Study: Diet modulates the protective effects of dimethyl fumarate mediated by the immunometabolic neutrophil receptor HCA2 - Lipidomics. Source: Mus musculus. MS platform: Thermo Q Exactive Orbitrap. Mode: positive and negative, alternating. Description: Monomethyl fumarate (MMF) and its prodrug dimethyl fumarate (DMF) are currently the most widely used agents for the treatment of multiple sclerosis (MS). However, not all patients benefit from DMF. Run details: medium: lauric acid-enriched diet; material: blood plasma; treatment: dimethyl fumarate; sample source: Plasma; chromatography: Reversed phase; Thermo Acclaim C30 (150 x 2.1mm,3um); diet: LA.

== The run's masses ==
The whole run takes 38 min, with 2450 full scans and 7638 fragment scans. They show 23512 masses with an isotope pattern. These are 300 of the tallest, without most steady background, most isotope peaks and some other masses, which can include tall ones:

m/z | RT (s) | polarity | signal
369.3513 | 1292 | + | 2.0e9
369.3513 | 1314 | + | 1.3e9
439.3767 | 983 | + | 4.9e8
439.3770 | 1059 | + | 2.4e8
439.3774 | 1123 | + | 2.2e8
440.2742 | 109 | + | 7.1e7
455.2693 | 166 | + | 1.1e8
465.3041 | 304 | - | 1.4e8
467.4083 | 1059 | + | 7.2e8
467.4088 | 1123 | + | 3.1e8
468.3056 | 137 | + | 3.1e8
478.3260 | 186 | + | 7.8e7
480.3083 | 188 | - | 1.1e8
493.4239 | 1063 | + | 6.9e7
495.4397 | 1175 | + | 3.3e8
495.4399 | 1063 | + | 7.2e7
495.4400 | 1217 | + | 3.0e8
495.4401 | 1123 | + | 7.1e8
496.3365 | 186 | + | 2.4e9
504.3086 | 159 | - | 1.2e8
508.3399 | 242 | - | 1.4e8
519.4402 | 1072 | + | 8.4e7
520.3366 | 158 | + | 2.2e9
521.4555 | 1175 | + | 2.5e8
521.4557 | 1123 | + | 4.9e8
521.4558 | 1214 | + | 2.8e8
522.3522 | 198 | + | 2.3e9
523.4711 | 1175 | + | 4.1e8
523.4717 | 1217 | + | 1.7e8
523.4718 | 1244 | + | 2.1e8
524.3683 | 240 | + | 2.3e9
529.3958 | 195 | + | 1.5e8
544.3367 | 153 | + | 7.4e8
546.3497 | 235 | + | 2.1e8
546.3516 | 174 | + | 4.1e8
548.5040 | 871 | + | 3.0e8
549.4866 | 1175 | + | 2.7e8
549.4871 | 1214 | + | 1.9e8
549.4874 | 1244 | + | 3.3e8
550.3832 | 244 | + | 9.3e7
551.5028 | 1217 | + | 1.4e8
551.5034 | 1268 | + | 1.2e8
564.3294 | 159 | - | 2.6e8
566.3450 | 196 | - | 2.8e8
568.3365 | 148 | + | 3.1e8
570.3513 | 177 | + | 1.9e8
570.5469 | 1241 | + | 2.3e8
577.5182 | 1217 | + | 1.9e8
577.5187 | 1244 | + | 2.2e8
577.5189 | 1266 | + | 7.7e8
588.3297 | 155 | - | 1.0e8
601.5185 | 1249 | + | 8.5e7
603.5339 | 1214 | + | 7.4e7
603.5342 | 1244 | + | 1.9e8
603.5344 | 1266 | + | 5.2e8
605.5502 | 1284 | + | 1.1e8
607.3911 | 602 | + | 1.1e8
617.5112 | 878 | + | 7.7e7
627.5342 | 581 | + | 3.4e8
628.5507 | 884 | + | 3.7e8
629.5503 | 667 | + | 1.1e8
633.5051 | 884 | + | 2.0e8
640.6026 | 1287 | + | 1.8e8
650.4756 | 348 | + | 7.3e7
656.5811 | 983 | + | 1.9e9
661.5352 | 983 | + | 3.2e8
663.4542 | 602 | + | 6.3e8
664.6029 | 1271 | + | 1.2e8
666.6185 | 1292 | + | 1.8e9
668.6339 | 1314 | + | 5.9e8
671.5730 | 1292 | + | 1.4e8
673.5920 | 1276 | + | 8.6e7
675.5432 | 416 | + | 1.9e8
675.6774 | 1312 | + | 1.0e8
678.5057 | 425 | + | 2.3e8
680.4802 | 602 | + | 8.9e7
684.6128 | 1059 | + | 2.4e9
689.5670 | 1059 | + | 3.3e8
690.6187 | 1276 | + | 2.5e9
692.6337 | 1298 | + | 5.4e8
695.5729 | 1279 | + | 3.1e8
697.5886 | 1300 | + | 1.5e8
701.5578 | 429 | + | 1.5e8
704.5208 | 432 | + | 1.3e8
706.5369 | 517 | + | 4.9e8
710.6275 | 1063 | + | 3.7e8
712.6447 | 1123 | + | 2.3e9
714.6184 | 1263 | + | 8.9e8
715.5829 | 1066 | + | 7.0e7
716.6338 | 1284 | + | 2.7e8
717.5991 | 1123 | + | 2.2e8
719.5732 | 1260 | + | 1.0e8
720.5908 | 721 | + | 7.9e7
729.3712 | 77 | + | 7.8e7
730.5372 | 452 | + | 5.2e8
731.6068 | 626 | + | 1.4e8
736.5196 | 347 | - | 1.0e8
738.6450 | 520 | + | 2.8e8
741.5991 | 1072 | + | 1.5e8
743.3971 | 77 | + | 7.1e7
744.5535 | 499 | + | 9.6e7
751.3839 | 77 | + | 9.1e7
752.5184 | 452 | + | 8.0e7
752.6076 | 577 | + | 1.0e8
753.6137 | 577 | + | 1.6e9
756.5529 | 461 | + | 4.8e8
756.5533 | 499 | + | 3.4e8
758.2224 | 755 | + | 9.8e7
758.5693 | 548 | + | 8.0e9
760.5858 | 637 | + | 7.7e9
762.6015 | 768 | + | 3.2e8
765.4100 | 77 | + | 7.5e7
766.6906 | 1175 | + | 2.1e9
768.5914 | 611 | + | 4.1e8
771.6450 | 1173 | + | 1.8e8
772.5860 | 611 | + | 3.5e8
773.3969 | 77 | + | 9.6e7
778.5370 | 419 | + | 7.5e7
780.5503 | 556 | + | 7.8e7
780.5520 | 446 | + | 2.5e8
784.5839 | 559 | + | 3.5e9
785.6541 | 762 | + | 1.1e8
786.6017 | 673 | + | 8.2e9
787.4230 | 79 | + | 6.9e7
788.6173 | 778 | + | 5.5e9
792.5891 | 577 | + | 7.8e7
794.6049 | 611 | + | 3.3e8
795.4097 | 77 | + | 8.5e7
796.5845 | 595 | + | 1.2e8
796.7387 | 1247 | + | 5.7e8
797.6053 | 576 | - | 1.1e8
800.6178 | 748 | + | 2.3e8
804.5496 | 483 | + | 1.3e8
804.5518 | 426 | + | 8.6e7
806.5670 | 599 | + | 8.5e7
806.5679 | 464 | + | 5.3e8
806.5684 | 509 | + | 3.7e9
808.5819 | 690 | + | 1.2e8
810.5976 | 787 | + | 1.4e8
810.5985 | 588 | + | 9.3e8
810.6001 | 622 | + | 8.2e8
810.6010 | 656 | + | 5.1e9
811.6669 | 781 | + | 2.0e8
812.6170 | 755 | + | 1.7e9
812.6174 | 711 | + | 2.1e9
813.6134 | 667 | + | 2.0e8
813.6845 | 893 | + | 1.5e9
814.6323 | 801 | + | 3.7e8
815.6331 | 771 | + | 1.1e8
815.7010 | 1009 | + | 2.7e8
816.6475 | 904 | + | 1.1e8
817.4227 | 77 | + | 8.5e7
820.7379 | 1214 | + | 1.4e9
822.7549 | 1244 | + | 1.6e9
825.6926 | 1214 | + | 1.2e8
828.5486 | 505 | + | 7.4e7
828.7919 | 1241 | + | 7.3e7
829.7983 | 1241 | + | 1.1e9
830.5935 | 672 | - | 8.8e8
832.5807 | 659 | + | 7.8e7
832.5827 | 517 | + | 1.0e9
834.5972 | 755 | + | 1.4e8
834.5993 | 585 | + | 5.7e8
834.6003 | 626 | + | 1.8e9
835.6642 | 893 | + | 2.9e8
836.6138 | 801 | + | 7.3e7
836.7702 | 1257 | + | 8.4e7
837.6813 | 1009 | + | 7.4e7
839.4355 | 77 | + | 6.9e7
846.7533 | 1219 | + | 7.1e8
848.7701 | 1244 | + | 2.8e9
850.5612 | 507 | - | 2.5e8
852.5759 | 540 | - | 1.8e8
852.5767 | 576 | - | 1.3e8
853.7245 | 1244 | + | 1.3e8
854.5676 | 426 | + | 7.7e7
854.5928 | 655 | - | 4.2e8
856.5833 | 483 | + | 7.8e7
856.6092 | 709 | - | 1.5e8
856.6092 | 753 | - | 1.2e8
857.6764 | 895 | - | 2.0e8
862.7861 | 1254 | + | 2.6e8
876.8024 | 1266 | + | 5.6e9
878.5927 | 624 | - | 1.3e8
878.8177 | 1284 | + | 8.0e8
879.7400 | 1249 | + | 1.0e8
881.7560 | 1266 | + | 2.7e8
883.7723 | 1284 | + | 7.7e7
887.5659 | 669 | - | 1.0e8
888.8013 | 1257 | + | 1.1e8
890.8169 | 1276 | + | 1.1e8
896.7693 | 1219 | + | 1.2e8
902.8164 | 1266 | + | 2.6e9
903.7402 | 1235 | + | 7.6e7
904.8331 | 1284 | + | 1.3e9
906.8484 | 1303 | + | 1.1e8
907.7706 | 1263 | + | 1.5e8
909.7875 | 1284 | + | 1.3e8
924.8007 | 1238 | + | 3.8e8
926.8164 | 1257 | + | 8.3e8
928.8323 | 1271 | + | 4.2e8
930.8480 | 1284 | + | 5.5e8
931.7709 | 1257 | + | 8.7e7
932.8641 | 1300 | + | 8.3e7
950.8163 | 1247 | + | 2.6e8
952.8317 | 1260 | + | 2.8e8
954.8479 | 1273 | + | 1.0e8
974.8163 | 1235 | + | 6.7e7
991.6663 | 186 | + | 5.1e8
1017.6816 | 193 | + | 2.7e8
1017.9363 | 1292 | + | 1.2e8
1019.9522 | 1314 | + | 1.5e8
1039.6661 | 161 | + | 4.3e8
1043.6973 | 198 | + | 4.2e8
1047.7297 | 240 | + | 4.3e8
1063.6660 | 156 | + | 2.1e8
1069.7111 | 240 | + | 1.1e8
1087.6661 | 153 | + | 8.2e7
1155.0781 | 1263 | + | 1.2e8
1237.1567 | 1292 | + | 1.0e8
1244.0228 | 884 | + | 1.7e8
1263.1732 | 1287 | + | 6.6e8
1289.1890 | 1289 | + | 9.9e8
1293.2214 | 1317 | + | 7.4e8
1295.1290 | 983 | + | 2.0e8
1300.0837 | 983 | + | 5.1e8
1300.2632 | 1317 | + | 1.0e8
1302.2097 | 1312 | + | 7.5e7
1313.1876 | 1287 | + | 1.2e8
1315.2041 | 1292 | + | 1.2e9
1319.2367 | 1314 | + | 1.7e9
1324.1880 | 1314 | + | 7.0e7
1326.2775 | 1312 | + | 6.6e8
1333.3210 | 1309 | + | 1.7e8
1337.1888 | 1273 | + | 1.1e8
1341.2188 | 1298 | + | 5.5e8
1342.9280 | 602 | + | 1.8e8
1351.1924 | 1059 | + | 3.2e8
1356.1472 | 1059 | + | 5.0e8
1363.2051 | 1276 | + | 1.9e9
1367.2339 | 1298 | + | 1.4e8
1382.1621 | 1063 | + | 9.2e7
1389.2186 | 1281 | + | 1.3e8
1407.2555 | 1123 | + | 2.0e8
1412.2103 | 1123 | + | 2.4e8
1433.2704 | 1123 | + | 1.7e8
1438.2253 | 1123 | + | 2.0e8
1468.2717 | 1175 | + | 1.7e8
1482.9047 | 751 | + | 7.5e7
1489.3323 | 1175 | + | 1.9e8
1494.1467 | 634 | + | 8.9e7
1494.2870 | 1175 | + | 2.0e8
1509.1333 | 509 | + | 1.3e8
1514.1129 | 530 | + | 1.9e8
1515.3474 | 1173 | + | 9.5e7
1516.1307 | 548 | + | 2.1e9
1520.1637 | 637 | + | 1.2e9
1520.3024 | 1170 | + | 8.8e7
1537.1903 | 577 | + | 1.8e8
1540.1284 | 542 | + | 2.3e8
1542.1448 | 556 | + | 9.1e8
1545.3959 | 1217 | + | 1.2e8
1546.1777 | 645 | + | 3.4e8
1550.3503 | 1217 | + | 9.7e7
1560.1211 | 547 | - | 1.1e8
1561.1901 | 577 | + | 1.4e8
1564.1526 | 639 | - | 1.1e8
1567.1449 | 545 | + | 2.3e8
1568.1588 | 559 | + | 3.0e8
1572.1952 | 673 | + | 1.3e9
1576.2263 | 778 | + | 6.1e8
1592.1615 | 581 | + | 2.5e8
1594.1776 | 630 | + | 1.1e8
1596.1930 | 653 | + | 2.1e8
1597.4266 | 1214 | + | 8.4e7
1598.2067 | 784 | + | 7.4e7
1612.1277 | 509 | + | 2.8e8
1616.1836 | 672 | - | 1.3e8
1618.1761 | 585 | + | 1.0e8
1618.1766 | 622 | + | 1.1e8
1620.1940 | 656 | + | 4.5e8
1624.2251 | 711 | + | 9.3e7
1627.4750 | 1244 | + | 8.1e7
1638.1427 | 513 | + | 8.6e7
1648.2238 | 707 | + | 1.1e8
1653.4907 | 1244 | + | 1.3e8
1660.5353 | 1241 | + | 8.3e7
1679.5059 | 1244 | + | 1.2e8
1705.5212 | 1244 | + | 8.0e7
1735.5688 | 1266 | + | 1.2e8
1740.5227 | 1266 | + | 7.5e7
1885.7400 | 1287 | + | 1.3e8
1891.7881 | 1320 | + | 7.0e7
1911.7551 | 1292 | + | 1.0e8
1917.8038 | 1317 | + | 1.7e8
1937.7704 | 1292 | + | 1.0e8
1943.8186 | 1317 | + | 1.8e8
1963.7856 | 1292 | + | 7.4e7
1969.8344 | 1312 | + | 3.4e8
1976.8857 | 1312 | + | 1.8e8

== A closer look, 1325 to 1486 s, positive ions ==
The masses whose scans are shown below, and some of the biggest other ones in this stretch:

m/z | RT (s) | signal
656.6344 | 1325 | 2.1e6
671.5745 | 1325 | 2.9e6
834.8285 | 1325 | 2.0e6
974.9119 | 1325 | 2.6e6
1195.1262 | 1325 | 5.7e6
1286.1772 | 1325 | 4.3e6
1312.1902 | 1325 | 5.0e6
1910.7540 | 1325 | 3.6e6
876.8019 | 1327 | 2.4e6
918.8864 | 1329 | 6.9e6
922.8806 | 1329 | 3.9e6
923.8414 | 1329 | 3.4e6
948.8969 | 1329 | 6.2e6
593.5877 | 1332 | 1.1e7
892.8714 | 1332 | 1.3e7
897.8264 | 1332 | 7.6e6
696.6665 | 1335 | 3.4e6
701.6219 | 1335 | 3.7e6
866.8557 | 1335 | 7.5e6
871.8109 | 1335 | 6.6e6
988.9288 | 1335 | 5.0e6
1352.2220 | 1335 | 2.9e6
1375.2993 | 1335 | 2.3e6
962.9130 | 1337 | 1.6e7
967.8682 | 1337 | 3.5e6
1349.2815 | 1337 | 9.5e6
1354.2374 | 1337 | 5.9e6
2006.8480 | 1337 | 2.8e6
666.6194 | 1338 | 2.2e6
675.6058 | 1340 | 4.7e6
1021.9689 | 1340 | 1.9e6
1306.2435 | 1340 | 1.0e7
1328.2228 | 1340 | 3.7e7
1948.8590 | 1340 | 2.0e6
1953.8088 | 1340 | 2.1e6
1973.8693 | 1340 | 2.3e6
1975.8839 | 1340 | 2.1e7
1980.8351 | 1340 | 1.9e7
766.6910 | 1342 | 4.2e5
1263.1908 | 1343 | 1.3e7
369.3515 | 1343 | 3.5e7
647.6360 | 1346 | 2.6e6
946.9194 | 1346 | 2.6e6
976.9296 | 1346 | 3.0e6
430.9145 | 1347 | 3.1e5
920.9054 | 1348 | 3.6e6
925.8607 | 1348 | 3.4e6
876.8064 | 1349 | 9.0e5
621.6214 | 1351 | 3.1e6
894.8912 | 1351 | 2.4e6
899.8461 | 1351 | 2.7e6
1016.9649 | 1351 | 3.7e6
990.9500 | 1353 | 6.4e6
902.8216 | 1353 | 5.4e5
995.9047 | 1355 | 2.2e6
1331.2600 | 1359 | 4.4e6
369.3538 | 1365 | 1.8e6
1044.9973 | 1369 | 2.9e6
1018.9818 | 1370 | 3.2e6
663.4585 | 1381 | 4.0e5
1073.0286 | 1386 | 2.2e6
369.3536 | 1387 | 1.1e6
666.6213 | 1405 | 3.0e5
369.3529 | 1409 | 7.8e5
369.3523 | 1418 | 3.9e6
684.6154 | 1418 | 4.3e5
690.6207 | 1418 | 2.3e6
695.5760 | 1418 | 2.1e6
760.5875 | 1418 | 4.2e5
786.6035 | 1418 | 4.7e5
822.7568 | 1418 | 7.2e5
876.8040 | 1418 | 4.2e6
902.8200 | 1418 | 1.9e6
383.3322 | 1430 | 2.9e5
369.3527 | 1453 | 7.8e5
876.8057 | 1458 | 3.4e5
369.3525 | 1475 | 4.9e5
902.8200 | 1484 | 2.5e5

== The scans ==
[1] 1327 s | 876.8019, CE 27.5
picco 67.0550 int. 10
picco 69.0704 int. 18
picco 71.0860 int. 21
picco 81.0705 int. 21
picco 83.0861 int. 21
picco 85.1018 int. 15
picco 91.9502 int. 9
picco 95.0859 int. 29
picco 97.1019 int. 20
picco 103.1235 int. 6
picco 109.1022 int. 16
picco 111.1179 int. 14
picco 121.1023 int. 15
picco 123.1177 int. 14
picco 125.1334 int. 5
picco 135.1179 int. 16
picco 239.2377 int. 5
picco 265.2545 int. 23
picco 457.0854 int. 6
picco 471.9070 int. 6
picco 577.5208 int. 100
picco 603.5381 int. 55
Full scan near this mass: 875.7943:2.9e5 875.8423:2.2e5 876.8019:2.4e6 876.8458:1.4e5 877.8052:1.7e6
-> Assigned product ions: 603.5381 C39H71O4+, 577.5208 C37H69O4+, 265.2545 C18H33O+, 95.0859 C7H11+. Level 3: TG 52:2 | C55H102O6 | [M+NH4]+.

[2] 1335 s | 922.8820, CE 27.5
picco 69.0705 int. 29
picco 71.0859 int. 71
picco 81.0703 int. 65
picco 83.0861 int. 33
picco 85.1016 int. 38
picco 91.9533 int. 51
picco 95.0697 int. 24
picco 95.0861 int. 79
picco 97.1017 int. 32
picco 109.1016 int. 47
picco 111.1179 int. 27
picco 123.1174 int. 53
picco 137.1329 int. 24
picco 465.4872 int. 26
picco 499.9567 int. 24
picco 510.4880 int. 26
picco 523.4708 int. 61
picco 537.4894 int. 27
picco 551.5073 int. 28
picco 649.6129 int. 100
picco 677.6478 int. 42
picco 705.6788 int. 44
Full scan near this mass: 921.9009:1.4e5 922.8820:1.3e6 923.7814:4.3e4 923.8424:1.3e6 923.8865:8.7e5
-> Ion formula C58H116NO6+; adduct and structure open. (p = 0.96)

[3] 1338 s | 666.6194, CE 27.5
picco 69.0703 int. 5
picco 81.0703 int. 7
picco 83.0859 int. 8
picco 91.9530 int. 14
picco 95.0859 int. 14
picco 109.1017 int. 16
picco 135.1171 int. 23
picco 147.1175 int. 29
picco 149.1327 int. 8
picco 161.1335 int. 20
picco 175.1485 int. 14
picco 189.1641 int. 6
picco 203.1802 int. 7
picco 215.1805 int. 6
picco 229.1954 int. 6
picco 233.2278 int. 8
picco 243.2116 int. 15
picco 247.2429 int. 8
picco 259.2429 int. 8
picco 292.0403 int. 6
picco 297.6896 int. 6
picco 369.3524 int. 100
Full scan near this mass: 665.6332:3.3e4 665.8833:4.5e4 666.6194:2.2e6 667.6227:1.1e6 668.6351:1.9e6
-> [M+NH4]+ of CE 18:2, C45H76O2 (rule-based lipid annotation). The chain is known only by its carbons and double bonds.

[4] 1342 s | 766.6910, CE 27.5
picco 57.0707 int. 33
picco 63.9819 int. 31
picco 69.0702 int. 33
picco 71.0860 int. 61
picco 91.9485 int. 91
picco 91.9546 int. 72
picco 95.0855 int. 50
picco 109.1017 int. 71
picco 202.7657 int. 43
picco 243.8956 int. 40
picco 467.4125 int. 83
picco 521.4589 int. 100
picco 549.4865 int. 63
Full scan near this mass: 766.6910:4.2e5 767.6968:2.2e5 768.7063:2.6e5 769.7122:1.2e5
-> triacylglycerol; TG 44:1; C47H88O6; [M+NH4]+.

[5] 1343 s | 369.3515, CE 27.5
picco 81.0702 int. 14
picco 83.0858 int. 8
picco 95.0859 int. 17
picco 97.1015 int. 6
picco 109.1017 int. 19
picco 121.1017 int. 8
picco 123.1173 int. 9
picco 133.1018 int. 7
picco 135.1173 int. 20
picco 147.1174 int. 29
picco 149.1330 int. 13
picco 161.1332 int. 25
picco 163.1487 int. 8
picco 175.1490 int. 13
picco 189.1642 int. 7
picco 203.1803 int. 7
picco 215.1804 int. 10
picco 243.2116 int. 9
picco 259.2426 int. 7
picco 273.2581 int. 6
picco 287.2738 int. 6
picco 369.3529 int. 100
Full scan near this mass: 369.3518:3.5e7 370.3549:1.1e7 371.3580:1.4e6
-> Ion formula C27H45+; adduct and structure open. (p = 1.00) Likely class: Steroids and steroid derivatives.

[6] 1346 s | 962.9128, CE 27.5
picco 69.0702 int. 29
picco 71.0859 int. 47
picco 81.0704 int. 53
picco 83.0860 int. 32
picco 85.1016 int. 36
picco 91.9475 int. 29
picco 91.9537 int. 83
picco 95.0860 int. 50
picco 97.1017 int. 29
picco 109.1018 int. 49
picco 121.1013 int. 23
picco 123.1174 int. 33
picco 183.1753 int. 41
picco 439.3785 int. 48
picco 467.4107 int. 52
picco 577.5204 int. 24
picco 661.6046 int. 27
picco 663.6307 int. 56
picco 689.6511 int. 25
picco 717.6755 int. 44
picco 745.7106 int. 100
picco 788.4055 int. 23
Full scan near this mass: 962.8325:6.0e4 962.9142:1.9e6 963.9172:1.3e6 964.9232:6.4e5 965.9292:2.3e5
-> Ion formula C61H120NO6+; adduct and structure open. (p = 0.96) Likely class: Glycerolipids.

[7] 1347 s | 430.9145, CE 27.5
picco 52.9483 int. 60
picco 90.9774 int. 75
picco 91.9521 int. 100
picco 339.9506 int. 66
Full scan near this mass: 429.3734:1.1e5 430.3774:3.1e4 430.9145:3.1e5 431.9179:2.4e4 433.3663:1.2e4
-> Likely salt cluster ion. (p = 0.65)

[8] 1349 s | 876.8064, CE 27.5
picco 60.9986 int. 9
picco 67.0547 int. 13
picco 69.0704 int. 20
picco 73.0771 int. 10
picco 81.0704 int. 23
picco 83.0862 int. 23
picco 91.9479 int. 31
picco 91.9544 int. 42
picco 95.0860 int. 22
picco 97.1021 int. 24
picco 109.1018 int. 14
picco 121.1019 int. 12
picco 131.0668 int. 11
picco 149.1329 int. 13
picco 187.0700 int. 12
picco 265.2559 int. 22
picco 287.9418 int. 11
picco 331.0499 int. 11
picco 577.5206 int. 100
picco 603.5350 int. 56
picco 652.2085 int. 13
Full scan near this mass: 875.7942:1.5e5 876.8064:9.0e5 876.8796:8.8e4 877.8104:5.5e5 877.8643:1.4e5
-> [M+NH4]+ of TG 52:2, C55H102O6 (rule-based lipid annotation). Sum composition; the individual chains are not resolved.

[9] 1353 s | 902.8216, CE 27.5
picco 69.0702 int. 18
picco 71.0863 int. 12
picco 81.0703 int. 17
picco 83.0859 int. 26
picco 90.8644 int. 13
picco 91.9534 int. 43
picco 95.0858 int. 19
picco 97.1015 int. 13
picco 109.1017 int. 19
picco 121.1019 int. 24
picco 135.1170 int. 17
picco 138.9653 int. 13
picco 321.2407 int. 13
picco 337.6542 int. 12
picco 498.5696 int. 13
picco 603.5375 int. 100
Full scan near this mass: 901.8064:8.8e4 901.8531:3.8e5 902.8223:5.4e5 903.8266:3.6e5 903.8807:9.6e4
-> Fragment formulas: 603.5375 C39H71O4+, 121.1019 C9H13+, 83.0859 C6H11+. [M+NH4]+ of TG 54:3, C57H104O6 (rule-based lipid annotation). Only the total of carbons and double bonds is known.

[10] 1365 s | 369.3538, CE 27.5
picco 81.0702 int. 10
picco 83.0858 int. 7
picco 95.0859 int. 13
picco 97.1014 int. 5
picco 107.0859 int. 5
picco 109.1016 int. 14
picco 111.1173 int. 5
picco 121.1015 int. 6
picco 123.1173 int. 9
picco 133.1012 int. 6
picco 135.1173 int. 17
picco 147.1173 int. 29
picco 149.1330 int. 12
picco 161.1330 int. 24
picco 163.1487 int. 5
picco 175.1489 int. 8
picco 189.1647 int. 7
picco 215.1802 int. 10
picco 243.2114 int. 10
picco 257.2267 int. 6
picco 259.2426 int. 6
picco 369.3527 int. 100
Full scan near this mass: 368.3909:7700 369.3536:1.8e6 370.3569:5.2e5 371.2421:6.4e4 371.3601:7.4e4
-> Fragment formulas: 161.1330 C12H17+, 147.1173 C11H15+, 135.1173 C10H15+. Ion formula C27H45+; adduct and structure open. (p = 1.00) Likely class: Steroids and steroid derivatives.

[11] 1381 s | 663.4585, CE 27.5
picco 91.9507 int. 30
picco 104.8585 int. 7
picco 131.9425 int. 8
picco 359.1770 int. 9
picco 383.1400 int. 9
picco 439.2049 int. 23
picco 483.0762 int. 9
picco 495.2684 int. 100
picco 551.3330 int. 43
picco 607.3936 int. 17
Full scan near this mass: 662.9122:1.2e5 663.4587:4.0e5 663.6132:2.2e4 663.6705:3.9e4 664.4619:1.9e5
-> Peaks explained: 551.3330 C34H48O4P+, 495.2684 C30H40O4P+. [M+H]+ of Tris(2,4-di-tert-butylphenyl)phosphate (C42H63O4P); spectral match. CC(C)(C)c1ccc(OP(=O)(Oc2ccc(C(C)(C)C)cc2C(C)(C)C)Oc2ccc(C(C)(C)C)cc2C(C)(C)C)c(C(C)(C)C)c1. Compound class: Organic acids and derivatives / Organic phosphoric acids and derivatives.

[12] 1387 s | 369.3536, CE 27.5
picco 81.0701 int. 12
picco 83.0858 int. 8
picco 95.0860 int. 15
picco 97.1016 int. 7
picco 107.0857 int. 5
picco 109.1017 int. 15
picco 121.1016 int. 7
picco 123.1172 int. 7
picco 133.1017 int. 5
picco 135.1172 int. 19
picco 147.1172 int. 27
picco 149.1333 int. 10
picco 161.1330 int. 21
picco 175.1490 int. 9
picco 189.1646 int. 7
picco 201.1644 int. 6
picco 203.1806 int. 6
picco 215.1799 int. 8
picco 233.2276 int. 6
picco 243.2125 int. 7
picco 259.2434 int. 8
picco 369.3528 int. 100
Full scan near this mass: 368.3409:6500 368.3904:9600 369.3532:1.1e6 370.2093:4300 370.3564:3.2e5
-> Ion formula C27H45+; adduct and structure open. (p = 1.00) Likely class: Steroids and steroid derivatives.

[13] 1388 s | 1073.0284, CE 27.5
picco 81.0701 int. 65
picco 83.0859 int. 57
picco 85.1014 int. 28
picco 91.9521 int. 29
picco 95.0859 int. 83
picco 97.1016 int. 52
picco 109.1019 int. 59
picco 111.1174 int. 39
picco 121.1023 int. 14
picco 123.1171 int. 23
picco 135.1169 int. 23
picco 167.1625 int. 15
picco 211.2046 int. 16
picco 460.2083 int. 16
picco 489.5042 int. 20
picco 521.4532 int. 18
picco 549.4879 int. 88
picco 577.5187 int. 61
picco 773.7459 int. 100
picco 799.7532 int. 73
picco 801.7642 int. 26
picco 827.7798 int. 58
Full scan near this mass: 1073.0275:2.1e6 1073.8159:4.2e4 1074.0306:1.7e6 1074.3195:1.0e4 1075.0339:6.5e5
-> Peaks explained: 799.7532 C53H99O4+, 773.7459 C51H97O4+, 95.0859 C7H11+, 81.0701 C6H9+. Ion formula C69H134NO6+; adduct and structure open. (p = 0.99) Likely class: Glycerolipids.

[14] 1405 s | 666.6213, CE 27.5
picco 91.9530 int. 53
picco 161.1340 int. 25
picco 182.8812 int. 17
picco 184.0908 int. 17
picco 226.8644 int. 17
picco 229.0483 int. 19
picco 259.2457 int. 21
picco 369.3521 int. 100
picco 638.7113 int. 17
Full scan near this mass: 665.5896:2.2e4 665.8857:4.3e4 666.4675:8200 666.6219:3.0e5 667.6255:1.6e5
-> Fragments are those of a cholesteryl ester. Mass fits CE 18:2, C45H76O2, as [M+NH4]+.

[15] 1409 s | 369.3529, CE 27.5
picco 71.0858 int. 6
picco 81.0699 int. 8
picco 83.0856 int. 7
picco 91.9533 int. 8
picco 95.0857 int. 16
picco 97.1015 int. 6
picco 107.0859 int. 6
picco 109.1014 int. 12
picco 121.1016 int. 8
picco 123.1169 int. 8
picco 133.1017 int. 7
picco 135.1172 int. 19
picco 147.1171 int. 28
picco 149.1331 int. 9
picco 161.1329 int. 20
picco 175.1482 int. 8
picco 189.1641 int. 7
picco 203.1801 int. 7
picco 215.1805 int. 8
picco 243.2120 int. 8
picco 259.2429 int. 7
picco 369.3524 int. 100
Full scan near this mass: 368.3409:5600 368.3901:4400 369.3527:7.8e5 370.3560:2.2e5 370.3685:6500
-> Ion formula C27H45+; adduct and structure open. (p = 1.00) Likely class: Steroids and steroid derivatives.

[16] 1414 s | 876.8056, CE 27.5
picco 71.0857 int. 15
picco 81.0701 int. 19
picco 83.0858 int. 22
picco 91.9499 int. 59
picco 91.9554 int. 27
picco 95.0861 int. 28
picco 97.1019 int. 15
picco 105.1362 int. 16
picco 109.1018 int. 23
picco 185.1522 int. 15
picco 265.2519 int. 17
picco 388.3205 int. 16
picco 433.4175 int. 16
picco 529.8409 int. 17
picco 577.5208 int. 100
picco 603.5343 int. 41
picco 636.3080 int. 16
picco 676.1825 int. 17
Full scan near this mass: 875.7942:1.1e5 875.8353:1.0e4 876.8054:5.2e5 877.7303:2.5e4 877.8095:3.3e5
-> Assigned ions: 603.5343 C39H71O4+, 577.5208 C37H69O4+, 109.1018 C8H13+, 95.0861 C7H11+, 83.0858 C6H11+, 81.0701 C6H9+. [M+NH4]+ of TG 52:2, C55H102O6 (rule-based lipid annotation). Only the total of carbons and double bonds is known.

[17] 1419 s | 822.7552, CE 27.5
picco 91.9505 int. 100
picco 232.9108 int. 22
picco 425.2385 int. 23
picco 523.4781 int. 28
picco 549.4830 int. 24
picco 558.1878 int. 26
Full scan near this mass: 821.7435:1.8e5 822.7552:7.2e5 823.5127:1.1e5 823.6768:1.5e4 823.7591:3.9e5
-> Best ion formula, uncertain: C51H100NO6+. Much of the strong signal is not assigned to this ion.

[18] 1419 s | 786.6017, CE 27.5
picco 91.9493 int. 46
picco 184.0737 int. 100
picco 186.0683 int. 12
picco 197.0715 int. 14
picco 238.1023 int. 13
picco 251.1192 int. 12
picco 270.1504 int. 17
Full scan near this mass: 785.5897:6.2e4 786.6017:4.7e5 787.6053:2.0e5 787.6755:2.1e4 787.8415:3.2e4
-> [M+H]+ of PC 36:2, C44H84NO8P (rule-based lipid annotation).

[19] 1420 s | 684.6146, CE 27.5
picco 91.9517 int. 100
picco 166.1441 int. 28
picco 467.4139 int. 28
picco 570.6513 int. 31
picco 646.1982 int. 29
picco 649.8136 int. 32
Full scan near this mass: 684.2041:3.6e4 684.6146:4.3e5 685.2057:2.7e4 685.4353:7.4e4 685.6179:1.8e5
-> Best ion formula, uncertain: C41H82NO6+. Much of the strong signal is not assigned to this ion.

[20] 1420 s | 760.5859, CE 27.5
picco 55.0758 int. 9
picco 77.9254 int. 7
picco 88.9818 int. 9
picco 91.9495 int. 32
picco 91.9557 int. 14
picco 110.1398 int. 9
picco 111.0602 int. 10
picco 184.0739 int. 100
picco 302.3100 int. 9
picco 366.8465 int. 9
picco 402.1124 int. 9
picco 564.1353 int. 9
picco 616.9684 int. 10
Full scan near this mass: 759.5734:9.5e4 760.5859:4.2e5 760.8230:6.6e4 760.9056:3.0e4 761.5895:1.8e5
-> phosphatidylcholine; PC 34:1; C42H82NO8P; [M+H]+.

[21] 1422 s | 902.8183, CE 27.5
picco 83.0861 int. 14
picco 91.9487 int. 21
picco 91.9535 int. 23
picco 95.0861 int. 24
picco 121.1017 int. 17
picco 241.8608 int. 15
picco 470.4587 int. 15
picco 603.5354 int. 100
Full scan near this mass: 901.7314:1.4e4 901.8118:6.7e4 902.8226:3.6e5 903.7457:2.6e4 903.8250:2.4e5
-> Peaks explained: 603.5354 C39H71O4+, 470.4587 C29H60NO3+, 121.1017 C9H13+, 95.0861 C7H11+, 83.0861 C6H11+. Lipid: TG 54:3 (C57H104O6, [M+NH4]+). Sum composition; the individual chains are not resolved.

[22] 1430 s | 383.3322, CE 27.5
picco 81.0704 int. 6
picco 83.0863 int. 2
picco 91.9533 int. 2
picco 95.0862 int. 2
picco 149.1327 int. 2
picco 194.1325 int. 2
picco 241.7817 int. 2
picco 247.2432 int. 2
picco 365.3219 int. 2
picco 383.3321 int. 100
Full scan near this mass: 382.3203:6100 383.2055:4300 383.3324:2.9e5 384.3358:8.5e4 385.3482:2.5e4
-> Best ion formula, uncertain: C27H43O+. (p = 0.74) Likely class: Steroids and steroid derivatives.

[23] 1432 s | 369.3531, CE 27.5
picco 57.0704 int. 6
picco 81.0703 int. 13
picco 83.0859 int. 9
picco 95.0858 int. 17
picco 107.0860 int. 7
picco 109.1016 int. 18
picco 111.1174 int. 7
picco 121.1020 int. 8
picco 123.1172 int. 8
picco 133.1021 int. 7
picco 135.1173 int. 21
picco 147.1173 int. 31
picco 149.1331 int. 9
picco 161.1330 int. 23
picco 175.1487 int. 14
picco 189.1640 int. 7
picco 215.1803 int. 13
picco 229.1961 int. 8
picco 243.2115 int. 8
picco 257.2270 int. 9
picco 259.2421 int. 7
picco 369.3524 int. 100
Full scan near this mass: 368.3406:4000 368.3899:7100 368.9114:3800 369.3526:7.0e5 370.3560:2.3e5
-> Ion formula C27H45+; adduct and structure open. (p = 1.00) Likely class: Steroids and steroid derivatives.

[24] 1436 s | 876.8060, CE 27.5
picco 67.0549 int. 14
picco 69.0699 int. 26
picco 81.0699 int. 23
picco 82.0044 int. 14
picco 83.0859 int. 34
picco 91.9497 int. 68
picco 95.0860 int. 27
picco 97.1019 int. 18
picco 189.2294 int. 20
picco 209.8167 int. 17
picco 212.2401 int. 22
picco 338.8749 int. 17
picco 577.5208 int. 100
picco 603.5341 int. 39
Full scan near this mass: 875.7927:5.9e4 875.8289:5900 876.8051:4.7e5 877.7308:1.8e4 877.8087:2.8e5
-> Assigned product ions: 603.5341 C39H71O4+, 577.5208 C37H69O4+, 95.0860 C7H11+, 83.0859 C6H11+. Level 3: TG 52:2 | C55H102O6 | [M+NH4]+. Sum composition; the individual chains are not resolved.

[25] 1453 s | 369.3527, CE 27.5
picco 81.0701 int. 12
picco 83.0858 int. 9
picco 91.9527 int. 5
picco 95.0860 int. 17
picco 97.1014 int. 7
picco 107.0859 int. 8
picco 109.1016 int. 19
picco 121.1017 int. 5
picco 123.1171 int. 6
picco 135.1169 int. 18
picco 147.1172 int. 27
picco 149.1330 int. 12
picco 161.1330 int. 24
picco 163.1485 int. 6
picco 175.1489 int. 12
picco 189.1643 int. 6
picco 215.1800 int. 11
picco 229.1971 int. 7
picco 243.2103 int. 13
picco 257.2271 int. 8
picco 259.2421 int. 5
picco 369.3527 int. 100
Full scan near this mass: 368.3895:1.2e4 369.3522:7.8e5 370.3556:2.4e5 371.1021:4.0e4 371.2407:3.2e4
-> Ion formula C27H45+; adduct and structure open. (p = 1.00) Likely class: Steroids and steroid derivatives.

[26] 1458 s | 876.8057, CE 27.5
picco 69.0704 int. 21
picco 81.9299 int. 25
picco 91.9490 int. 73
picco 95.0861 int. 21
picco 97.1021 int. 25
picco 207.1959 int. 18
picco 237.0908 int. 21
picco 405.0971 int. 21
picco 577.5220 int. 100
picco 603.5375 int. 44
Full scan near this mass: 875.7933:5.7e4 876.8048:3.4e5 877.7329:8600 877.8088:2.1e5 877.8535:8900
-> Lipid: TG 52:2 (C55H102O6, [M+NH4]+).

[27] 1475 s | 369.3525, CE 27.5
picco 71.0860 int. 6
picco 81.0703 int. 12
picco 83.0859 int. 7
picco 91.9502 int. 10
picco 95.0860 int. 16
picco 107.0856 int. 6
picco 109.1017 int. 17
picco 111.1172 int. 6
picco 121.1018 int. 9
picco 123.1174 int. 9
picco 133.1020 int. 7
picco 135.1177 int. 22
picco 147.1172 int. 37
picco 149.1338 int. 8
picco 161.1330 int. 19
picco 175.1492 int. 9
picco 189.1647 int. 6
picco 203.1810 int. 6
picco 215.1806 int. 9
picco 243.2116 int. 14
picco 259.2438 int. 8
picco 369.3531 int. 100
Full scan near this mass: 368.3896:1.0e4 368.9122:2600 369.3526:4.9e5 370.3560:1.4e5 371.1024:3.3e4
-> Ion formula C27H45+; adduct and structure open. (p = 1.00) Likely class: Steroids and steroid derivatives.

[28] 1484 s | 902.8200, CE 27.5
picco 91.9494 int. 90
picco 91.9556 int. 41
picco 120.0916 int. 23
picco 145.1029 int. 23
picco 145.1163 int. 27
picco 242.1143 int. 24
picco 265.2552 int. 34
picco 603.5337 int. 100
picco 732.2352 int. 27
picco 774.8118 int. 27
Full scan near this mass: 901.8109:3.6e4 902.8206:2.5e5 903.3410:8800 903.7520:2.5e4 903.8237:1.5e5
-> Assigned product ions: 774.8118 C52H104NO2+, 603.5337 C39H71O4+, 265.2552 C18H33O+, 145.1029 C11H13+. The ion is best explained as C57H108NO6+.

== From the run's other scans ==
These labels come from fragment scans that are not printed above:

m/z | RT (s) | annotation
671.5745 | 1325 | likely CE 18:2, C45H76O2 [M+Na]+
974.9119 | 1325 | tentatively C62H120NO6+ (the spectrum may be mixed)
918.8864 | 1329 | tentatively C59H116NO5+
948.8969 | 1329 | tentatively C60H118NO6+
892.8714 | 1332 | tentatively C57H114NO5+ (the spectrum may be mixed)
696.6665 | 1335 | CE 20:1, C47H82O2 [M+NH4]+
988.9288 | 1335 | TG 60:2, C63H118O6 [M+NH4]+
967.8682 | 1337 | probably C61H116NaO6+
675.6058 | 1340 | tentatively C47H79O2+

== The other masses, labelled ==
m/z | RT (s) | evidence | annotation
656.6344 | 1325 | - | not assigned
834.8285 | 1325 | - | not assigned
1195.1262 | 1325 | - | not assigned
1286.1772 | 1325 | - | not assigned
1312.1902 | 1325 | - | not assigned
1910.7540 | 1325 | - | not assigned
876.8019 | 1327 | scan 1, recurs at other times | TG 52:2, C55H102O6 [M+NH4]+ (perhaps background, or a peak's tail)
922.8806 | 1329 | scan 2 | C58H116NO6+
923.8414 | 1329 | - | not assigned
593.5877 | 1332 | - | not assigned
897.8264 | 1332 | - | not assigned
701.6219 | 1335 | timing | probably [M+Na]+ of the molecule that gives 696.6665 (CE 20:1)
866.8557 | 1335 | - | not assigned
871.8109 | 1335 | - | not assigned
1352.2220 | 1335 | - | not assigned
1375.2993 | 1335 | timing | probably [2M+NH4]+ of the molecule that gives 696.6665 (CE 20:1)
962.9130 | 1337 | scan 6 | C61H120NO6+
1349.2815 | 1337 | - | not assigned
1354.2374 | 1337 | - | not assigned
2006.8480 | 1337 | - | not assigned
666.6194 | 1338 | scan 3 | CE 18:2, C45H76O2 [M+NH4]+
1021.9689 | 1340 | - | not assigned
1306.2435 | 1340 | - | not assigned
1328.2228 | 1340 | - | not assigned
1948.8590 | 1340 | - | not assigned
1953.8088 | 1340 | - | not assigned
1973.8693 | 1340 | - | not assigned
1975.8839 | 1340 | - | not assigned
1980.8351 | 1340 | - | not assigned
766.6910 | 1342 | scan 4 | TG 44:1, C47H88O6 [M+NH4]+
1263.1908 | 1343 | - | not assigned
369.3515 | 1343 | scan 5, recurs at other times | C27H45+ (perhaps background, or a peak's tail)
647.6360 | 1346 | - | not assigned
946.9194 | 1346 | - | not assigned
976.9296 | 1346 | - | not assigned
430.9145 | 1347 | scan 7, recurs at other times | probably a salt cluster ion (perhaps background, or a peak's tail)
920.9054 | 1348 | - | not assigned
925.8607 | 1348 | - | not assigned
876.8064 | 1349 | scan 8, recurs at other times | TG 52:2, C55H102O6 [M+NH4]+ (perhaps background, or a peak's tail)
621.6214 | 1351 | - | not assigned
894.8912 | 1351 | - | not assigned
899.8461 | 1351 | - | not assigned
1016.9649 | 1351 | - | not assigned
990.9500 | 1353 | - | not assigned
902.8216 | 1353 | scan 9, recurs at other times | TG 54:3, C57H104O6 [M+NH4]+ (perhaps background, or a peak's tail)
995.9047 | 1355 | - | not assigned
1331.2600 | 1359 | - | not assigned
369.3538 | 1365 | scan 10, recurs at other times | C27H45+ (perhaps background, or a peak's tail)
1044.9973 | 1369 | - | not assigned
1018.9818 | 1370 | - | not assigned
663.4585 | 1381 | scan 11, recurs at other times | putatively Tris(2,4-di-tert-butylphenyl)phosphate, C42H63O4P [M+H]+, usually a lab contaminant (perhaps background, or a peak's tail)
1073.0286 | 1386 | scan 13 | C69H134NO6+
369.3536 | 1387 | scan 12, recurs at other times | C27H45+ (perhaps background, or a peak's tail)
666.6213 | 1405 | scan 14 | CE 18:2, C45H76O2 [M+NH4]+
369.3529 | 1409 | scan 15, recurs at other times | C27H45+ (perhaps background, or a peak's tail)
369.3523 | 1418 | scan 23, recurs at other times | C27H45+ (perhaps background, or a peak's tail)
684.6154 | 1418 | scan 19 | tentatively C41H82NO6+ (the spectrum may be mixed)
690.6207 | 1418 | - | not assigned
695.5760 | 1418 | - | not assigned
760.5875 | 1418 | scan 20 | PC 34:1, C42H82NO8P [M+H]+
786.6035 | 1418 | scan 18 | PC 36:2, C44H84NO8P [M+H]+
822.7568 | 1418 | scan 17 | tentatively C51H100NO6+ (the spectrum may be mixed)
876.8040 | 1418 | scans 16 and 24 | TG 52:2, C55H102O6 [M+NH4]+
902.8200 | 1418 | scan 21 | TG 54:3, C57H104O6 [M+NH4]+
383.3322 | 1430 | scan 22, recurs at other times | tentatively C27H43O+ (perhaps background, or a peak's tail)
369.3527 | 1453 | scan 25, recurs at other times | C27H45+ (perhaps background, or a peak's tail)
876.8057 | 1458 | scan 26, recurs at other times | TG 52:2, C55H102O6 [M+NH4]+ (perhaps background, or a peak's tail)
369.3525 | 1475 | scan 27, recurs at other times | C27H45+ (perhaps background, or a peak's tail)
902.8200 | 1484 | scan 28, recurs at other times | C57H108NO6+ (perhaps background, or a peak's tail)

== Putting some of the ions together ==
- At 1335 s, 3 masses probably come from one molecule, CE 20:1 (C47H82O2): 696.6665 [M+NH4]+, 701.6219 [M+Na]+ and 1375.2993 [2M+NH4]+.